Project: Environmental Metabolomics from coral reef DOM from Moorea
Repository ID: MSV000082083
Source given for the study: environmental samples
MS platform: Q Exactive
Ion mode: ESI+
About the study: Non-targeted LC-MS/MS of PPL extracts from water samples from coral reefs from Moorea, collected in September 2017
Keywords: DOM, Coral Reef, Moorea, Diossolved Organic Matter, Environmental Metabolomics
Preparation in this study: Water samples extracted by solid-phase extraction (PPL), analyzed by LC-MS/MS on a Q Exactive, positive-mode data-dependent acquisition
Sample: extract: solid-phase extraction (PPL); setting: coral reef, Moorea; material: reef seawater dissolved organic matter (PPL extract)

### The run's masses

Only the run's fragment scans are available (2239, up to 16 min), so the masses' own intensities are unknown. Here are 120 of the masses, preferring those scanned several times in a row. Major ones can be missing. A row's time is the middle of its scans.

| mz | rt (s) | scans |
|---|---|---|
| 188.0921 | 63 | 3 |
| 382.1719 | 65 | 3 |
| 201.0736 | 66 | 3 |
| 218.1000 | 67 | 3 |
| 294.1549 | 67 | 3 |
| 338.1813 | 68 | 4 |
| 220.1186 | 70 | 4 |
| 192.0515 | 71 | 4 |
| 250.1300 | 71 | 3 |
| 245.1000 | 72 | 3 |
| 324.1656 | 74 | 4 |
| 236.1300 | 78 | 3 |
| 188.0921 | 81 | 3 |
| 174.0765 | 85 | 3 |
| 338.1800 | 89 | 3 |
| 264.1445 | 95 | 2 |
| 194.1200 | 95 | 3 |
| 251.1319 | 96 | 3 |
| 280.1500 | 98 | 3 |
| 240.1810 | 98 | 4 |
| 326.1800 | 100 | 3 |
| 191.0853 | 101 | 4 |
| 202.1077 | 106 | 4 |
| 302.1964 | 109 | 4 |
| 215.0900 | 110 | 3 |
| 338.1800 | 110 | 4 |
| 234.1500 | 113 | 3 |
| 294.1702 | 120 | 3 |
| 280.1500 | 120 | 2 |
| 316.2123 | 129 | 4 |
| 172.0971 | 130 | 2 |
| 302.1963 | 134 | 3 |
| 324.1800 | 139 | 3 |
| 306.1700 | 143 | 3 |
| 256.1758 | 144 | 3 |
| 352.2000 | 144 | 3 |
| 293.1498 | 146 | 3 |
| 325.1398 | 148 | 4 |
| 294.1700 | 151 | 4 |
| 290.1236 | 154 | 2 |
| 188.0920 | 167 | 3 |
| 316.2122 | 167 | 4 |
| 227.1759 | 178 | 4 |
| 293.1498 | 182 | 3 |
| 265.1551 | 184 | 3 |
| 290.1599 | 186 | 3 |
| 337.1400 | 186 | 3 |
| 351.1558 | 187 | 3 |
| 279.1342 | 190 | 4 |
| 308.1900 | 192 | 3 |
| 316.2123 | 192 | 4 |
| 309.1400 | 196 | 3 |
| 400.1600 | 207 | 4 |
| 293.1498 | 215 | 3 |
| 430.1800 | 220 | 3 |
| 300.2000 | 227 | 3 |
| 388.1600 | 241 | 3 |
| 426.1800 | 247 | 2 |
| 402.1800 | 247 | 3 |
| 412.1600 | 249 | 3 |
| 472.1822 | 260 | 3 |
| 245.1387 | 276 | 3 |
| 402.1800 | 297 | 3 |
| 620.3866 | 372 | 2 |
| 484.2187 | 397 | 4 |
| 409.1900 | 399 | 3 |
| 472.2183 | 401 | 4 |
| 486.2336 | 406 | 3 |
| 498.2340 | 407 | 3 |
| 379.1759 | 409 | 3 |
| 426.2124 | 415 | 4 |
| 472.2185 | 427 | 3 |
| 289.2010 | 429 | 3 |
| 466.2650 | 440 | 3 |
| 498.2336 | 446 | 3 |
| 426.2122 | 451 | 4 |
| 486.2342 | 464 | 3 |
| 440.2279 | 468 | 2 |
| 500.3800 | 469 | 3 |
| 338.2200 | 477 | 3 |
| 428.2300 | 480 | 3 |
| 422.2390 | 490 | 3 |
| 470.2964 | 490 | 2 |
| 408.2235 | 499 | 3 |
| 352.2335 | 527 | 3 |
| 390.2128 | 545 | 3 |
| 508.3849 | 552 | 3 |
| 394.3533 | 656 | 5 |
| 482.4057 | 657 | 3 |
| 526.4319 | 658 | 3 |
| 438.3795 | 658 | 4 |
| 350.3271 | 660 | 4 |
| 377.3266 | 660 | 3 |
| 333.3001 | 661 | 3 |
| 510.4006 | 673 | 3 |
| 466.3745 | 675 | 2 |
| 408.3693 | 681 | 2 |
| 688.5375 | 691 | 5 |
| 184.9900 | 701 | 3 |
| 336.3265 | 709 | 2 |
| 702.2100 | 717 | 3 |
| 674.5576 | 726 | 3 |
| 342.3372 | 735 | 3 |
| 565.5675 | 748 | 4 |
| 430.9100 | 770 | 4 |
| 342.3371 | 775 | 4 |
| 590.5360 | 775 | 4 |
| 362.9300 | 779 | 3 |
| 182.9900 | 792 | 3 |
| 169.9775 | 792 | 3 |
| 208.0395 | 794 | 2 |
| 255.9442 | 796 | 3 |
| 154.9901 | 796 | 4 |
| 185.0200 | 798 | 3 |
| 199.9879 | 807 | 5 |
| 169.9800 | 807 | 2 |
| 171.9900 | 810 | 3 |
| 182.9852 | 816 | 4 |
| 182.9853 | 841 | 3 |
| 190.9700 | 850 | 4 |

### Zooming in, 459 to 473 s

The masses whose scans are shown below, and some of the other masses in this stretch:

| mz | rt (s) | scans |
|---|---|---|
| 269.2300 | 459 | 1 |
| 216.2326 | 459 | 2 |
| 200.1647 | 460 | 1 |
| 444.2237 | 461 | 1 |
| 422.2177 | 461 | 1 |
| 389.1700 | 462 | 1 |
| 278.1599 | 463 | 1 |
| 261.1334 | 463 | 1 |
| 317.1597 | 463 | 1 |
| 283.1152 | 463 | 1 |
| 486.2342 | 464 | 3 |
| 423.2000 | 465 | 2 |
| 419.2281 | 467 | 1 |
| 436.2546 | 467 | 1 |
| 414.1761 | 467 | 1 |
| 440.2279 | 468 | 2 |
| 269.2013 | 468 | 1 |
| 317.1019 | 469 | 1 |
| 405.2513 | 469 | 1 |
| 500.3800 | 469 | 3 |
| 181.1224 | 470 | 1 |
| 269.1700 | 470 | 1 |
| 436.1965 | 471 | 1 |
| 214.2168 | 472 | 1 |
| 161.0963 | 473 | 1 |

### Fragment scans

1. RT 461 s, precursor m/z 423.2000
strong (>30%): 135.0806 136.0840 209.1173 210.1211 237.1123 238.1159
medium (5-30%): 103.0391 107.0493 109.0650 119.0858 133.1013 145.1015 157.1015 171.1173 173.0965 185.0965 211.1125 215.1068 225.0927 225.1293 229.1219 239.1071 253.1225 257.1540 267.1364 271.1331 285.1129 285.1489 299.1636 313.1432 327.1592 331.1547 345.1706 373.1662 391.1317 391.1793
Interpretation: Ion C22H31O8+, likely [M+H]+ of C22H30O8; structure open. This scan alone may not settle the call.
Peak assignments: 103.0391: C4H7O3+; 107.0493: C7H7O+; 109.0650: C7H9O+; 119.0858: C9H11+; 133.1013: C10H13+; 135.0806: C9H11O+; 145.1015: C11H13+; 157.1015: C12H13+; 171.1173: C13H15+; 173.0965: C12H13O+; 185.0965: C13H13O+; 209.1173: C12H17O3+; 211.1125: C15H15O+; 215.1068: C14H15O2+; 229.1219: C15H17O2+; 237.1123: C13H17O4+; 257.1540: C17H21O2+; 271.1331: C17H19O3+; 285.1489: C18H21O3+; 299.1636: C19H23O3+; 313.1432: C19H21O4+; 327.1592: C20H23O4+; 331.1547: C19H23O5+ loss of C3H8O3; 345.1706: C20H25O5+ loss of C2H6O3; 373.1662: C21H25O6+

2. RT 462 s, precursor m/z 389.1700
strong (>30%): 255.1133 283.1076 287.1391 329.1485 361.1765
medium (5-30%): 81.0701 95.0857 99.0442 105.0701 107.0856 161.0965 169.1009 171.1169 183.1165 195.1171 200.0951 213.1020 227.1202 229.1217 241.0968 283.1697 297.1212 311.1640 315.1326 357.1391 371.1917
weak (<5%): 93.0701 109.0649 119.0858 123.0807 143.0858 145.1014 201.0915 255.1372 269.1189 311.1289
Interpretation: Ion C20H25N2O6+, likely [M+H]+ of C20H24N2O6; structure open.
Peak assignments: 81.0701: C6H9+; 93.0701: C7H9+; 95.0857: C7H11+; 99.0442: C5H7O2+; 105.0701: C8H9+; 107.0856: C8H11+; 109.0649: C7H9O+; 119.0858: C9H11+; 123.0807: C8H11O+; 143.0858: C11H11+; 145.1014: C11H13+; 161.0965: C11H13O+; 169.1009: C13H13+; 171.1169: C13H15+; 183.1165: C14H15+; 195.1171: C15H15+; 201.0915: C13H13O2+; 213.1020: C13H13N2O+; 229.1217: C15H17O2+; 241.0968: C14H13N2O2+; 255.1133: C15H15N2O2+; 283.1076: C16H15N2O3+; 283.1697: C19H23O2+; 287.1391: C16H19N2O3+; 311.1289: C19H19O4+ loss of CH6N2O2; 361.1765: C19H25N2O5+ loss of CO

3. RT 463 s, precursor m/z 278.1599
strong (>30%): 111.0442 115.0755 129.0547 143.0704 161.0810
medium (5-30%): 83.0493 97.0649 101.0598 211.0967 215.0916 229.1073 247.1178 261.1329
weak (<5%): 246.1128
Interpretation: Ion formula C12H24NO6+; adduct and structure open.
Peak assignments: 83.0493: C5H7O+; 97.0649: C6H9O+; 101.0598: C5H9O2+; 111.0442: C6H7O2+; 115.0755: C6H11O2+; 129.0547: C6H9O3+; 143.0704: C7H11O3+; 161.0810: C7H13O4+; 211.0967: C11H15O4+; 215.0916: C10H15O5+; 229.1073: C11H17O5+; 247.1178: C11H19O6+ loss of CH5N; 261.1329: C12H21O6+ loss of NH3

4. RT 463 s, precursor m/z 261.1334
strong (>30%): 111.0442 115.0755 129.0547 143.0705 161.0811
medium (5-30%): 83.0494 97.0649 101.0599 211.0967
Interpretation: Ion C12H21O6+, likely [M+H]+ of C12H20O6; structure open.
Peak assignments: 83.0494: C5H7O+; 97.0649: C6H9O+; 101.0599: C5H9O2+; 111.0442: C6H7O2+; 115.0755: C6H11O2+; 129.0547: C6H9O3+; 143.0705: C7H11O3+; 161.0811: C7H13O4+; 211.0967: C11H15O4+

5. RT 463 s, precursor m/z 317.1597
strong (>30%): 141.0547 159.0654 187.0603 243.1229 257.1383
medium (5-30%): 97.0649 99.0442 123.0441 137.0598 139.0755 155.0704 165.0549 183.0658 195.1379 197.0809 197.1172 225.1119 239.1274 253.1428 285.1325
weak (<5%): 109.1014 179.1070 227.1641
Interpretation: Ion formula C15H25O7+; adduct and structure open.
Peak assignments: 97.0649: C6H9O+; 99.0442: C5H7O2+; 109.1014: C8H13+; 123.0441: C7H7O2+; 137.0598: C8H9O2+; 139.0755: C8H11O2+; 141.0547: C7H9O3+; 155.0704: C8H11O3+; 159.0654: C7H11O4+; 165.0549: C9H9O3+; 179.1070: C11H15O2+; 183.0658: C9H11O4+; 187.0603: C8H11O5+; 195.1379: C12H19O2+; 197.0809: C10H13O4+; 197.1172: C11H17O3+; 225.1119: C12H17O4+ loss of C3H8O3; 227.1641: C13H23O3+ loss of C2H2O4; 239.1274: C13H19O4+ loss of C2H6O3; 243.1229: C12H19O5+ loss of C3H6O2; 253.1428: C14H21O4+ loss of CH2O2 + H2O; 257.1383: C13H21O5+ loss of C2H4O2; 285.1325: C14H21O6+ loss of CH4O

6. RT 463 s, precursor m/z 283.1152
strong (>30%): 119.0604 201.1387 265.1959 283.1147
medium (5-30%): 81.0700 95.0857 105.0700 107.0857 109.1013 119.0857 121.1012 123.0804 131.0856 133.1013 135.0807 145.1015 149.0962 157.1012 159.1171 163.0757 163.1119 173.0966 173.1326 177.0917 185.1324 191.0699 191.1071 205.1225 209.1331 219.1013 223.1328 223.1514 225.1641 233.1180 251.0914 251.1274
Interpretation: Appears at about the same time as scan 4, and together they fit one molecule, C12H20O6, as [M+H]+ there and [M+Na]+ here. So this ion is probably C12H20NaO6+.

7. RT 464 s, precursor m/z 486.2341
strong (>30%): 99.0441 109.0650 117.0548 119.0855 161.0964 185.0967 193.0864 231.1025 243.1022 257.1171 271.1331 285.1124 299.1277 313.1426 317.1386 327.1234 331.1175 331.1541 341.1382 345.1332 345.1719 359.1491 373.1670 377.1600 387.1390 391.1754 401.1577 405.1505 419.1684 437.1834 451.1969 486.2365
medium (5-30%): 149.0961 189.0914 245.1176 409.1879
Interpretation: Ion C23H36NO10+, likely [M+NH4]+ of C23H32O10; structure open.
Peak assignments: 99.0441: C5H7O2+; 109.0650: C7H9O+; 117.0548: C5H9O3+; 119.0855: C9H11+; 149.0961: C10H13O+; 161.0964: C11H13O+; 185.0967: C13H13O+; 189.0914: C12H13O2+; 193.0864: C11H13O3+; 231.1025: C14H15O3+; 243.1022: C15H15O3+; 245.1176: C15H17O3+; 257.1171: C16H17O3+; 341.1382: C20H21O5+; 359.1491: C20H23O6+; 377.1600: C20H25O7+; 391.1754: C21H27O7+; 409.1879: C21H29O8+ loss of C2H7NO2; 451.1969: C23H31O9+ loss of H2O + NH3; 486.2365: C23H36NO10+ (precursor)

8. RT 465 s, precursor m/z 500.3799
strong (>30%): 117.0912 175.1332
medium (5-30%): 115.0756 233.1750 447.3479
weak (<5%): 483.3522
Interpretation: [M+NH4]+ of C24H50O9, probably PPG (8), CC(O)COC(C)COC(C)COC(C)COC(C)COC(C)COC(C)COC(C)CO. Class: Organooxygen compounds.
Peak assignments: 115.0756: C6H11O2+; 117.0912: C6H13O2+; 175.1332: C9H19O3+; 233.1750: C12H25O4+; 483.3522: C24H51O9+ loss of NH3
Structure candidates for C24H50O9 [M+NH4]+, most likely first: PPG (8), CC(O)COC(C)COC(C)COC(C)COC(C)COC(C)COC(C)COC(C)CO, p=0.75; OCCCOCCCOCCCOCCCOCCCOCCCOCCCOCCCO, p=0.05; CC(O)COC(C)COC(C)COC(C)COCC(C)OCC(C)OCC(C)OCC(C)O, p=0.04; none of these, p=0.16

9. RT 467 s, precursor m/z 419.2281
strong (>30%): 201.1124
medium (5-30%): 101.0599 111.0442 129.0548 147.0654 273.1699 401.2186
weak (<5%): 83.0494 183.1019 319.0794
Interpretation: Likely (AA-BD)2 linear, O=C(O)CCCCC(=O)OCCCCOC(=O)CCCCC(=O)OCCCCO or a close isomer (C20H34O9, [M+H]+).
Peak assignments: 83.0494: C5H7O+; 101.0599: C5H9O2+; 111.0442: C6H7O2+; 129.0548: C6H9O3+; 147.0654: C6H11O4+; 183.1019: C10H15O3+; 201.1124: C10H17O4+; 273.1699: C14H25O5+; 401.2186: C20H33O8+ loss of H2O
Structure candidates for C20H34O9 [M+H]+, most likely first: (AA-BD)2 linear, O=C(O)CCCCC(=O)OCCCCOC(=O)CCCCC(=O)OCCCCO, p=0.18; none of these, p=0.82

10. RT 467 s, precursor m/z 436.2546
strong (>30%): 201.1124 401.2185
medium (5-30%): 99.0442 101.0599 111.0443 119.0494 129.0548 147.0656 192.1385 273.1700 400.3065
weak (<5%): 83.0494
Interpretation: Elutes with scan 9, and together they fit one molecule, C20H34O9, as [M+H]+ there and [M+NH4]+ here. That would make the ion C20H38NO9+.
Peak assignments: 83.0494: C5H7O+; 99.0442: C5H7O2+; 101.0599: C5H9O2+; 111.0443: C6H7O2+; 119.0494: C8H7O+; 129.0548: C6H9O3+; 147.0656: C6H11O4+; 192.1385: C12H18NO+; 201.1124: C10H17O4+; 273.1700: C14H25O5+; 401.2185: C20H33O8+ loss of H2O + NH3

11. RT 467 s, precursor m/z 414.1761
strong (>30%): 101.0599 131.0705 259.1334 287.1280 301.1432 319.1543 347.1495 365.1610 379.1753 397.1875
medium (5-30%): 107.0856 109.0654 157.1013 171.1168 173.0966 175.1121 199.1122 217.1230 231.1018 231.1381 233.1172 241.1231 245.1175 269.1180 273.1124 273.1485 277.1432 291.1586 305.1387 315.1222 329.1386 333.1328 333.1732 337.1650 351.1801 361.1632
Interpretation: Formula candidates: C19H28NO9+, score 0.73. If right, neutral C19H24O9, [M+NH4]+. If C19H28NO9+: peaks explained: 337.1650 C18H25O6+, 333.1328 C18H21O6+, 319.1543 C18H23O5+, 315.1222 C18H19O5+, 305.1387 C17H21O5+, 301.1432 C18H21O4+, 291.1586 C17H23O4+, 287.1280 C17H19O4+, 277.1432 C16H21O4+, 273.1485 C17H21O3+, 273.1124 C16H17O4+, 269.1180 C17H17O3+, 259.1334 C16H19O3+, 245.1175 C15H17O3+, 241.1231 C16H17O2+, 233.1172 C14H17O3+, 231.1381 C15H19O2+, 231.1018 C14H15O3+, 217.1230 C14H17O2+, 199.1122 C14H15O+, 175.1121 C12H15O+, 173.0966 C12H13O+, 171.1168 C13H15+, 157.1013 C12H13+, 131.0705 C6H11O3+, 109.0654 C7H9O+, 107.0856 C8H11+, 101.0599 C5H9O2+.

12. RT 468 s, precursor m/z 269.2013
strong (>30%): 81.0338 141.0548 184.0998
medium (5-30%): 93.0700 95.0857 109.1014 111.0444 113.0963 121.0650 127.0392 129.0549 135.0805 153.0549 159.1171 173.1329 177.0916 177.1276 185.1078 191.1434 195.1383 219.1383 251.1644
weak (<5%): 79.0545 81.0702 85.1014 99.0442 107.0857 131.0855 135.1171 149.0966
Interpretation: Ion formula C18H25N2+; adduct and structure open. This scan alone may not settle the call. Much of the strong signal is not assigned to this ion.

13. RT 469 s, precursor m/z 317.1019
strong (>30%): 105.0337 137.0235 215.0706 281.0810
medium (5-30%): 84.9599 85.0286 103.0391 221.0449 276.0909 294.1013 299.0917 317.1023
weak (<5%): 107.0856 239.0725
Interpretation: Ion C17H17O6+, likely [M+H]+ of C17H16O6; structure open. Class: Benzene and substituted derivatives.
Peak assignments: 85.0286: C4H5O2+; 103.0391: C4H7O3+; 105.0337: C7H5O+; 107.0856: C8H11+; 137.0235: C7H5O3+; 215.0706: C13H11O3+; 221.0449: C11H9O5+ loss of C6H8O; 281.0810: C17H13O4+ loss of 2 H2O; 299.0917: C17H15O5+ loss of H2O; 317.1023: C17H17O6+ (precursor)

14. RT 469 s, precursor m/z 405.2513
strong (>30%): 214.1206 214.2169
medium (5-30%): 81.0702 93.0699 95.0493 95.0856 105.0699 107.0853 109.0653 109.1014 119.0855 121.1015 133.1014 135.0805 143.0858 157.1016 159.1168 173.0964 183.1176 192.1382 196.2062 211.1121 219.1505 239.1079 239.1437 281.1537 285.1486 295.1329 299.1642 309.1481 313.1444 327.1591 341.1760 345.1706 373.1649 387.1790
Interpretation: Ion formula C24H34N2NaO2+; adduct and structure open. This scan alone may not settle the call.
Peak assignments: 81.0702: C6H9+; 93.0699: C7H9+; 95.0493: C6H7O+; 95.0856: C7H11+; 105.0699: C8H9+; 107.0853: C8H11+; 109.0653: C7H9O+; 109.1014: C8H13+; 119.0855: C9H11+; 121.1015: C9H13+; 133.1014: C10H13+; 135.0805: C9H11O+; 143.0858: C11H11+; 157.1016: C12H13+; 159.1168: C12H15+; 173.0964: C12H13O+; 183.1176: C14H15+; 192.1382: C12H18NO+; 196.2062: C13H26N+; 211.1121: C15H15O+; 214.1206: C12H17NNaO+; 214.2169: C13H28NO+; 239.1079: C16H15O2+; 239.1437: C17H19O+; 281.1537: C19H21O2+

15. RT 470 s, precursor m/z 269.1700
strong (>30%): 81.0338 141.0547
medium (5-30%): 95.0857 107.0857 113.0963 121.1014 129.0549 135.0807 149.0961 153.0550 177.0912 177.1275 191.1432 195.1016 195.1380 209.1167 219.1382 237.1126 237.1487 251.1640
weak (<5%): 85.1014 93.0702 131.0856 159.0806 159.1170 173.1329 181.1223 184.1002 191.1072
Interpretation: Low-mass fragments fit 149.0961 C10H13O+, 135.0807 C9H11O+, 121.1014 C9H13+, 113.0963 C7H13O+, 107.0857 C8H11+, 95.0857 C7H11+, 81.0338 C5H5O+.

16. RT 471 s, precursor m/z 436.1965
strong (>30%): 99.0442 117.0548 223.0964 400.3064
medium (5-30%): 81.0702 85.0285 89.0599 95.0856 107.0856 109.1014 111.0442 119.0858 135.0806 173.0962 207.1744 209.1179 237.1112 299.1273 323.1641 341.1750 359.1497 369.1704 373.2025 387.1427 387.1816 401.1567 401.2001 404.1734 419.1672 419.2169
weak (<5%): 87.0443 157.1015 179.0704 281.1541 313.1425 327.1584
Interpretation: Ion C22H30NO8+, likely [M+NH4]+ of C22H26O8; structure open. Class: Benzene and substituted derivatives. This scan alone may not settle the call.
Peak assignments: 81.0702: C6H9+; 85.0285: C4H5O2+; 87.0443: C4H7O2+; 89.0599: C4H9O2+; 95.0856: C7H11+; 99.0442: C5H7O2+; 107.0856: C8H11+; 109.1014: C8H13+; 111.0442: C6H7O2+; 117.0548: C5H9O3+; 119.0858: C9H11+; 135.0806: C9H11O+; 157.1015: C12H13+; 173.0962: C12H13O+; 179.0704: C10H11O3+; 207.1744: C14H23O+; 209.1179: C12H17O3+; 223.0964: C12H15O4+; 281.1541: C19H21O2+; 299.1273: C18H19O4+; 323.1641: C21H23O3+; 327.1584: C20H23O4+; 341.1750: C21H25O4+ loss of CH5NO4; 359.1497: C20H23O6+ loss of C2H7NO2
Structure candidates for C22H26O8 [M+NH4]+, most likely first: COC(=O)C(O)COc1ccc(C(C)(C)c2ccc(OCC(O)C(=O)O)cc2)cc1 (in silico), p=0.13; none of these, p=0.87

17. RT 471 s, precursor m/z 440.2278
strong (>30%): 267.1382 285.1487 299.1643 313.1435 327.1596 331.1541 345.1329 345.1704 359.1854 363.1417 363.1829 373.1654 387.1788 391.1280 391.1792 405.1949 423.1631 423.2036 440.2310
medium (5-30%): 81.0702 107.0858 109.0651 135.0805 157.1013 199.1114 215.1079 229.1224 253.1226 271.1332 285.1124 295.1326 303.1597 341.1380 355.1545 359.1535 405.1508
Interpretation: Comes out with scan 1, and the two masses fit one molecule, C22H30O8, as [M+H]+ there and [M+NH4]+ here. That would make the ion C22H34NO8+.
Peak assignments: 81.0702: C6H9+; 107.0858: C8H11+; 109.0651: C7H9O+; 135.0805: C9H11O+; 157.1013: C12H13+; 199.1114: C14H15O+; 215.1079: C14H15O2+; 229.1224: C15H17O2+; 295.1326: C19H19O3+; 299.1643: C19H23O3+; 303.1597: C18H23O4+; 313.1435: C19H21O4+; 327.1596: C20H23O4+; 331.1541: C19H23O5+; 341.1380: C20H21O5+; 345.1329: C19H21O6+; 345.1704: C20H25O5+; 355.1545: C21H23O5+; 359.1854: C21H27O5+; 373.1654: C21H25O6+; 423.2036: C22H31O8+ loss of NH3; 440.2310: C22H34NO8+ (precursor)

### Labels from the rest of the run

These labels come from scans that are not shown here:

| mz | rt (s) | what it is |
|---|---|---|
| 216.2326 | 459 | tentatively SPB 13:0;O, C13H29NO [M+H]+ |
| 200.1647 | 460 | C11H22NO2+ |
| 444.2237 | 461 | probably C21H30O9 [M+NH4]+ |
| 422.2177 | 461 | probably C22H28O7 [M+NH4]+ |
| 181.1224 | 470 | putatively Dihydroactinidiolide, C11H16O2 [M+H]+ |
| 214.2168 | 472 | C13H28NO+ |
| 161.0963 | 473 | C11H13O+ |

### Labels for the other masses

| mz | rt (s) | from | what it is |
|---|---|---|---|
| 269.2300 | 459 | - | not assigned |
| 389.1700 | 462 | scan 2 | probably C20H24N2O6 [M+H]+ |
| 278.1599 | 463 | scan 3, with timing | probably [M+NH4]+ of the molecule that gives 261.1334 (C12H20O6) |
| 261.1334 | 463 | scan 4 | probably C12H20O6 [M+H]+ |
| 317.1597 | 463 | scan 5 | C15H25O7+ |
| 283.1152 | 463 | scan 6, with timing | probably [M+Na]+ of the molecule that gives 261.1334 (C12H20O6) |
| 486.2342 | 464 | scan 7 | probably C23H32O10 [M+NH4]+ |
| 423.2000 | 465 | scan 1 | probably C22H30O8 [M+H]+ |
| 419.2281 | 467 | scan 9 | likely (AA-BD)2 linear or an isomer, C20H34O9 [M+H]+, usually a lab contaminant |
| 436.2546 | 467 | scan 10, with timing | probably [M+NH4]+ of the molecule that gives 419.2281 (likely (AA-BD)2 linear or an isomer), usually a lab contaminant |
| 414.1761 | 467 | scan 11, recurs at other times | not assigned (perhaps background, or a peak's tail) |
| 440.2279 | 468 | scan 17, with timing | probably [M+NH4]+ of the molecule that gives 423.2000 (C22H30O8) |
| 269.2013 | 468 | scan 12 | probably C18H25N2+ (the spectrum may be mixed) |
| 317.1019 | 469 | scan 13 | probably C17H16O6 [M+H]+ |
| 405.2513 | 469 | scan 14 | probably C24H34N2NaO2+ |
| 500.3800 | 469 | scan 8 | likely PPG (8), C24H50O9 [M+NH4]+, usually a lab contaminant |
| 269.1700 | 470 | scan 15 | not assigned |
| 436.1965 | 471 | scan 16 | probably C22H26O8 [M+NH4]+ |

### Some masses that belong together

- At 463 s, 3 masses probably come from one molecule, C12H20O6: 261.1334 [M+H]+, 283.1152 [M+Na]+ and 278.1599 [M+NH4]+.
- At 465 s, 2 masses probably come from one molecule, C22H30O8: 423.2000 [M+H]+ and 440.2279 [M+NH4]+.
- At 467 s, 2 masses probably come from one molecule, likely (AA-BD)2 linear or an isomer (C20H34O9), usually a lab contaminant: 419.2281 [M+H]+ and 436.2546 [M+NH4]+.